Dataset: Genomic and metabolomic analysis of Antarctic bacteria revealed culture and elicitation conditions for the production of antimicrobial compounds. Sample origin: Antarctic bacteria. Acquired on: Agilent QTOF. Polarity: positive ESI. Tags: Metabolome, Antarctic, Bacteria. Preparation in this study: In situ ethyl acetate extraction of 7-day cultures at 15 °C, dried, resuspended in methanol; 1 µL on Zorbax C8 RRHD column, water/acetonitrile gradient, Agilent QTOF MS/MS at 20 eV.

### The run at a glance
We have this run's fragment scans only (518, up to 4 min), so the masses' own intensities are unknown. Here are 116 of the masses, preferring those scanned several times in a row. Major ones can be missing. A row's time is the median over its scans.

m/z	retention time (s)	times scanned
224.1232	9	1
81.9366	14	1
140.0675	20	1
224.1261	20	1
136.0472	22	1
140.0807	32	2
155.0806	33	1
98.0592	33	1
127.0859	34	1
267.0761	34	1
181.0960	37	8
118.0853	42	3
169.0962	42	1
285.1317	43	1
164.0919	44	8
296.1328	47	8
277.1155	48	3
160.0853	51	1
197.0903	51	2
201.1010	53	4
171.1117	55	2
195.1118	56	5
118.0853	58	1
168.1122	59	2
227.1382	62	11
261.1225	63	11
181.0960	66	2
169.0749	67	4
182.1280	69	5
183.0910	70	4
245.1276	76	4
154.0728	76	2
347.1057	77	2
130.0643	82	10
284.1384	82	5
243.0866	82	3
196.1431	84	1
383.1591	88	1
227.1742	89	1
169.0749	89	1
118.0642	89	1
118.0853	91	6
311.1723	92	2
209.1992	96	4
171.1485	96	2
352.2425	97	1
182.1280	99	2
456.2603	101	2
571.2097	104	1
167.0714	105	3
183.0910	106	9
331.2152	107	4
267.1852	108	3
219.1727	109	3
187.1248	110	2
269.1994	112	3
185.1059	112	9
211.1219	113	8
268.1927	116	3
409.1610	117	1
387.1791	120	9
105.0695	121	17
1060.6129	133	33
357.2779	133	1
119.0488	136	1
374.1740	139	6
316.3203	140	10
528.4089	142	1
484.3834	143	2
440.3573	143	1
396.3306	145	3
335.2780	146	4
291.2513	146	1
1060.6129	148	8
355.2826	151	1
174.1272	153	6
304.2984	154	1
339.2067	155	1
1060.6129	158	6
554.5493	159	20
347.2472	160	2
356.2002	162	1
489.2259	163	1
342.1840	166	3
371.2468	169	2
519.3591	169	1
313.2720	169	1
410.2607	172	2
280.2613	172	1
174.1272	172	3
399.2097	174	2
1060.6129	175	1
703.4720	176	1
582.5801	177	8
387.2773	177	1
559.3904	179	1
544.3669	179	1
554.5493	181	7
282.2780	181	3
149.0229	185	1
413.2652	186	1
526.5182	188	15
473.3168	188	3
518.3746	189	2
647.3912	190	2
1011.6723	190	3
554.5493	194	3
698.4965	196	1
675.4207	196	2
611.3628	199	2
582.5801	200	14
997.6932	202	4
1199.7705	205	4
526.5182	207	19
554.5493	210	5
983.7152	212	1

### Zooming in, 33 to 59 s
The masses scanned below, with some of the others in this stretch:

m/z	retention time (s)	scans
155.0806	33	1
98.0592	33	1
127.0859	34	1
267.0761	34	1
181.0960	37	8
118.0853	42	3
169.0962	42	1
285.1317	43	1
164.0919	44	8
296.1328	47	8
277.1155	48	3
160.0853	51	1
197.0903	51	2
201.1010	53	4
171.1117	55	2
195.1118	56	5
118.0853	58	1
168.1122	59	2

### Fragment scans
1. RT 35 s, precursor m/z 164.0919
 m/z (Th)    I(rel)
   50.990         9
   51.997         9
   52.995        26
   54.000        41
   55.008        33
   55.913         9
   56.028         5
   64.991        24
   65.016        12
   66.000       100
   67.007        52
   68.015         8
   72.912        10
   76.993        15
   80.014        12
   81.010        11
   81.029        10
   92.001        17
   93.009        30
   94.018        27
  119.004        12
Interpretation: Ion formula C7H10N5+; adduct and structure open. A better scan would help confirm this. Much of the strong signal is not assigned to this ion.

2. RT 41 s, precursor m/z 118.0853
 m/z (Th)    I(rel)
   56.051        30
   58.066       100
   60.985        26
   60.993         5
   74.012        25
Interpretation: Ion formula C5H12NO2+; adduct and structure open.
Peak assignments: 56.051: C3H6N+ (loss of C2H6O2); 58.066: C3H8N+ (loss of C2H4O2)

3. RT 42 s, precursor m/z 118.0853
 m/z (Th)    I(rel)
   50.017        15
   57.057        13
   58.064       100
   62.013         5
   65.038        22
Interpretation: Ion formula C5H12NO2+; adduct and structure open.
Peak assignments: 58.064: C3H8N+ (loss of C2H4O2); 65.038: C5H5+ (loss of 2 H2O + NH3)

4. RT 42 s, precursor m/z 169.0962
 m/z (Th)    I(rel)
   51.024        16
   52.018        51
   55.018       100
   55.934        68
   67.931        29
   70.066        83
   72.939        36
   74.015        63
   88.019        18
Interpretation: Likely formula C8H12N2O2 ([M+H]+, ion C8H13N2O2+).
Peak assignments: 51.024: C4H3+; 52.018: C3H2N+; 55.018: C3H3O+; 70.066: C4H8N+ (loss of C4H5NO2)

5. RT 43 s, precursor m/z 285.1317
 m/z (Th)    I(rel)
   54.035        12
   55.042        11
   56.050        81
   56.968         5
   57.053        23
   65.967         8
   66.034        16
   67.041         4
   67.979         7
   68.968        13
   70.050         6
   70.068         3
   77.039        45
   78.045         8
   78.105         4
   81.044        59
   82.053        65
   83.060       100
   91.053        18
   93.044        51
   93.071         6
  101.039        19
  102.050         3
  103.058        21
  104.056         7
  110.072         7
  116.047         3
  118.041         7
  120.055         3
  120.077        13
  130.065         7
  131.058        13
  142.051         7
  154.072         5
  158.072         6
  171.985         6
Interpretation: Neutral losses: C8H13NO5 to 82.053. Small ions: 130.065 C9H8N+, 101.039 C8H5+, 93.071 C7H9+, 66.034 C4H4N+, 56.050 C3H6N+, 54.035 C3H4N+.

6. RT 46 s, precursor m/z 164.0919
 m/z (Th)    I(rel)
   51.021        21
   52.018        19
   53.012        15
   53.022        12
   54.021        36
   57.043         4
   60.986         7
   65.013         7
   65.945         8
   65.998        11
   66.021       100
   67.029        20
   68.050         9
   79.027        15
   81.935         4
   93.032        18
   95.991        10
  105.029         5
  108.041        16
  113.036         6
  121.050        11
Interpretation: Likely formula C7H9N5 ([M+H]+, ion C7H10N5+).
Peak assignments: 52.018: C3H2N+; 53.012: C2HN2+; 65.013: C3HN2+ (loss of C4H9N3); 67.029: C3H3N2+ (loss of C4H7N3); 68.050: C4H6N+ (loss of C3H4N4); 121.050: C5H5N4+ (loss of C2H5N)
Candidates for C7H9N5 [M+H]+, with the chance of each: 6-dimethylaminopurine, CN(C)c1ncnc2nc[nH]c12: 0.26; N,N-dimethylpurin-4-amine, CN(C)C12N=CN=CC1=NC=N2: 0.06; other: 0.68

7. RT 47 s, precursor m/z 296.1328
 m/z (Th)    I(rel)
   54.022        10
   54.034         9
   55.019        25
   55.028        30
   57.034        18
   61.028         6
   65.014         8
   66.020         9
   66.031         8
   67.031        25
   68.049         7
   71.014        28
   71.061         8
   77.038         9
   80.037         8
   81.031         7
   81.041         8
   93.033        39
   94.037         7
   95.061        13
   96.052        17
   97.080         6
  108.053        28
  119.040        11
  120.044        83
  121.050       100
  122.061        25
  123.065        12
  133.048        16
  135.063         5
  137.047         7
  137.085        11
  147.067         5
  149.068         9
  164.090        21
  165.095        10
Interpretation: Likely N6,N6-Dimethyladenosine, CN(C)c1ncnc2c1ncn2C1OC(CO)C(O)C1O (C12H17N5O4, [M+H]+). A better scan would help confirm this.
Peak assignments: 54.034: C3H4N+; 55.019: C3H3O+; 55.028: C2H3N2+; 57.034: C3H5O+; 61.028: C2H5O2+; 65.014: C3HN2+; 68.049: C4H6N+; 71.014: C3H3O2+; 71.061: C3H7N2+; 77.038: C6H5+; 93.033: C6H5O+; 95.061: C5H7N2+; 120.044: C7H6NO+; 122.061: C7H8NO+; 164.090: C6H14NO4+
Candidates for C12H17N5O4 [M+H]+, with the chance of each: N6,N6-Dimethyladenosine, CN(C)c1ncnc2c1ncn2C1OC(CO)C(O)C1O: 0.72; other: 0.28

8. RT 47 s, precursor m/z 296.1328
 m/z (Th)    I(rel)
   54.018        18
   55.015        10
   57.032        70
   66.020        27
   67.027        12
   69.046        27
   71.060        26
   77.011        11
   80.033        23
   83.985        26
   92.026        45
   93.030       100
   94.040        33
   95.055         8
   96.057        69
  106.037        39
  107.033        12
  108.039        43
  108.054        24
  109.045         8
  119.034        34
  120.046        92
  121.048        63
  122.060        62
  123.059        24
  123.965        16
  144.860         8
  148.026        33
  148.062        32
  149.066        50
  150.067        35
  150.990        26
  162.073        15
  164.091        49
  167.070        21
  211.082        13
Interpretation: Likely N6,N6-Dimethyladenosine, CN(C)c1ncnc2c1ncn2C1OC(CO)C(O)C1O (C12H17N5O4, [M+H]+).
Peak assignments: 57.032: C3H5O+; 69.046: C3H5N2+; 71.060: C3H7N2+; 80.033: CH6NO3+; 94.040: C4H4N3+; 107.033: C3H7O4+; 108.054: C5H6N3+; 122.060: C7H8NO+; 148.062: C6H6N5+; 167.070: C9H11O3+; 211.082: C8H11N4O3+ (loss of C4H7NO)
Candidates for C12H17N5O4 [M+H]+, with the chance of each: N6,N6-Dimethyladenosine, CN(C)c1ncnc2c1ncn2C1OC(CO)C(O)C1O: 0.74; other: 0.26

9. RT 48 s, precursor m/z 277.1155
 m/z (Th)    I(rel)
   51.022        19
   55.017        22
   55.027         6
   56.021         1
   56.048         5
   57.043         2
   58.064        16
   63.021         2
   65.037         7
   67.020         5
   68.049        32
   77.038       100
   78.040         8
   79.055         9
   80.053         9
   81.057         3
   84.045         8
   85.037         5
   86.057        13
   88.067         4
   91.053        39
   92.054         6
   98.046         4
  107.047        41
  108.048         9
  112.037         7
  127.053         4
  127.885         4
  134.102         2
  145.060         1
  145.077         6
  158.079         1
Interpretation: Tentatively cyclo(3-Hydroxy-Pro-Tyr), O=C1NC(Cc2ccc(O)cc2)C(=O)N2CC(O)CC12 or a related isomer (C14H16N2O4, [M+H]+). Class: Carboxylic acids and derivatives.
Peak assignments: 51.022: C4H3+; 55.017: C3H3O+; 56.048: C3H6N+; 58.064: C3H8N+; 65.037: C5H5+; 68.049: C4H6N+; 77.038: C6H5+; 79.055: C6H7+; 84.045: C4H6NO+; 91.053: C7H7+; 145.077: C9H9N2+

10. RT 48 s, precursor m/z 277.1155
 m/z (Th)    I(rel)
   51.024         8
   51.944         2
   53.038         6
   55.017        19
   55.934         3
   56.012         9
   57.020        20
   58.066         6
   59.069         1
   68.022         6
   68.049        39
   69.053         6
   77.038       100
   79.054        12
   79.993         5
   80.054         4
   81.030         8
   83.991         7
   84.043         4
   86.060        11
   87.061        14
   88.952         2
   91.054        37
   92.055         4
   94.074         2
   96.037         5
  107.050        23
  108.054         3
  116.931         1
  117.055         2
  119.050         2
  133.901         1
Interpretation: Tentatively cyclo(3-Hydroxy-Pro-Tyr), O=C1NC(Cc2ccc(O)cc2)C(=O)N2CC(O)CC12 or a related isomer (C14H16N2O4, [M+H]+).
Peak assignments: 51.024: C4H3+; 53.038: C4H5+; 55.017: C3H3O+; 56.012: C2H2NO+; 58.066: C3H8N+; 68.049: C4H6N+; 77.038: C6H5+; 79.054: C6H7+; 86.060: C4H8NO+; 91.054: C7H7+; 107.050: C7H7O+

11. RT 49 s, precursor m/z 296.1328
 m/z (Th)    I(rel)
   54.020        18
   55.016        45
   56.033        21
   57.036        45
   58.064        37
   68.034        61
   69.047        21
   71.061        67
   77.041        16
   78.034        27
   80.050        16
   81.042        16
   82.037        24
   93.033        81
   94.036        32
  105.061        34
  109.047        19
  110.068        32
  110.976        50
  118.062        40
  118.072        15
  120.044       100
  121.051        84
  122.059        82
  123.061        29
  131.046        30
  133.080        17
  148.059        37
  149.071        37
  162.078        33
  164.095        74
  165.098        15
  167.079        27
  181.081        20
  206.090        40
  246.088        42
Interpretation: [M+H]+ of C12H17N5O4; best candidate, uncertain: N6,N6-Dimethyladenosine, CN(C)c1ncnc2c1ncn2C1OC(CO)C(O)C1O.
Peak assignments: 58.064: C3H8N+; 71.061: C3H7N2+; 78.034: C5H4N+; 80.050: C5H6N+; 93.033: C6H5O+; 118.062: C3H8N3O2+; 120.044: C7H6NO+; 121.051: C5H5N4+; 122.059: C7H8NO+; 131.046: C4H7N2O3+; 149.071: C8H9N2O+; 162.078: C7H8N5+; 206.090: C10H12N3O2+ (loss of C2H6N2O2)
Candidates for C12H17N5O4 [M+H]+, with the chance of each: N6,N6-Dimethyladenosine, CN(C)c1ncnc2c1ncn2C1OC(CO)C(O)C1O: 0.58; other: 0.42

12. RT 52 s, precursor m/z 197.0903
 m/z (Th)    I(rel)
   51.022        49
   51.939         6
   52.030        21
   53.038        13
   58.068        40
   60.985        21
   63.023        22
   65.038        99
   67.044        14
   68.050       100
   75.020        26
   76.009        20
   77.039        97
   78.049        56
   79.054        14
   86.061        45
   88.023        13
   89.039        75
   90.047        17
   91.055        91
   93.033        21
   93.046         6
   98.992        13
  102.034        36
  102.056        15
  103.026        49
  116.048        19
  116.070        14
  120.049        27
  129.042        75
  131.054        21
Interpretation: Tentative composition C9H13N2O3+.
Peak assignments: 51.022: C4H3+; 53.038: C4H5+; 63.023: C5H3+; 65.038: C5H5+; 68.050: C4H6N+; 77.039: C6H5+; 86.061: C4H8NO+; 89.039: C7H5+; 91.055: C7H7+; 93.033: C6H5O+; 93.046: C5H5N2+; 102.034: C7H4N+; 102.056: C4H8NO2+ (loss of C5H5NO); 116.048: C8H6N+; 116.070: C5H10NO2+ (loss of C4H3NO)

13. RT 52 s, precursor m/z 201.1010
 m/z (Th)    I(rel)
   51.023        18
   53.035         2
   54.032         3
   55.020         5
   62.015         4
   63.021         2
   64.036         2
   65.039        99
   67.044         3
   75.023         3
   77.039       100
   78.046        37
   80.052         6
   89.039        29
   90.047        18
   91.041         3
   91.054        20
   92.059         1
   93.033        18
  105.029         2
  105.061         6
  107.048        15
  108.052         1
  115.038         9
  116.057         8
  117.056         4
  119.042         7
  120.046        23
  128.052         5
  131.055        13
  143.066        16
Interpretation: Likely formula C12H12N2O ([M+H]+, ion C12H13N2O+).
Peak assignments: 51.023: C4H3+; 65.039: C5H5+; 77.039: C6H5+; 89.039: C7H5+; 91.054: C7H7+; 93.033: C6H5O+; 107.048: C7H7O+ (loss of C5H6N2); 120.046: C7H6NO+ (loss of C5H7N)

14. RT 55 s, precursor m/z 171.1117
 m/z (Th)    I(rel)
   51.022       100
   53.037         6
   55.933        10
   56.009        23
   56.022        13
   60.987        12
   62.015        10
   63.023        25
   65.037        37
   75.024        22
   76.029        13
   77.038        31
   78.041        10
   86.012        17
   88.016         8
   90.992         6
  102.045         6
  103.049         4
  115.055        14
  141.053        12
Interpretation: Tentative composition C8H15N2O2+.
Peak assignments: 51.022: C4H3+; 63.023: C5H3+; 65.037: C5H5+; 77.038: C6H5+

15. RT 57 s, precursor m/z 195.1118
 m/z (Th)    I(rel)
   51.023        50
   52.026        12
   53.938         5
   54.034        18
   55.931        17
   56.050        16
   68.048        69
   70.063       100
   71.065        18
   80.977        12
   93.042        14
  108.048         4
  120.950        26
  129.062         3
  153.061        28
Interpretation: Ion formula C10H15N2O2+; adduct and structure open. A better scan would help confirm this. Much of the strong signal is not assigned to this ion.

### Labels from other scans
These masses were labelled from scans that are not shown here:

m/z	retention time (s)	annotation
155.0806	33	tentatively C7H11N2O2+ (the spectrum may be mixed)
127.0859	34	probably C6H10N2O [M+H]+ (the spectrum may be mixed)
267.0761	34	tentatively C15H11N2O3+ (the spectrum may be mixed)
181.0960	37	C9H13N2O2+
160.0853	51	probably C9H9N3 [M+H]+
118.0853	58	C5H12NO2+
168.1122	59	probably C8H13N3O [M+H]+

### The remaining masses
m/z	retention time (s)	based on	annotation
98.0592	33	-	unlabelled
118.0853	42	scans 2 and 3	C5H12NO2+
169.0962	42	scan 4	probably C8H12N2O2 [M+H]+
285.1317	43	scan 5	unlabelled
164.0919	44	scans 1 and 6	probably C7H9N5 [M+H]+
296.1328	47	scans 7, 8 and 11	likely N6,N6-Dimethyladenosine, C12H17N5O4 [M+H]+
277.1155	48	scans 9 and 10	tentatively cyclo(3-Hydroxy-Pro-Tyr) or an isomer, C14H16N2O4 [M+H]+
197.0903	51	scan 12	tentatively C9H13N2O3+
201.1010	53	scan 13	probably C12H12N2O [M+H]+
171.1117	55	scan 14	tentatively C8H15N2O2+
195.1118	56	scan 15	probably C10H15N2O2+ (the spectrum may be mixed)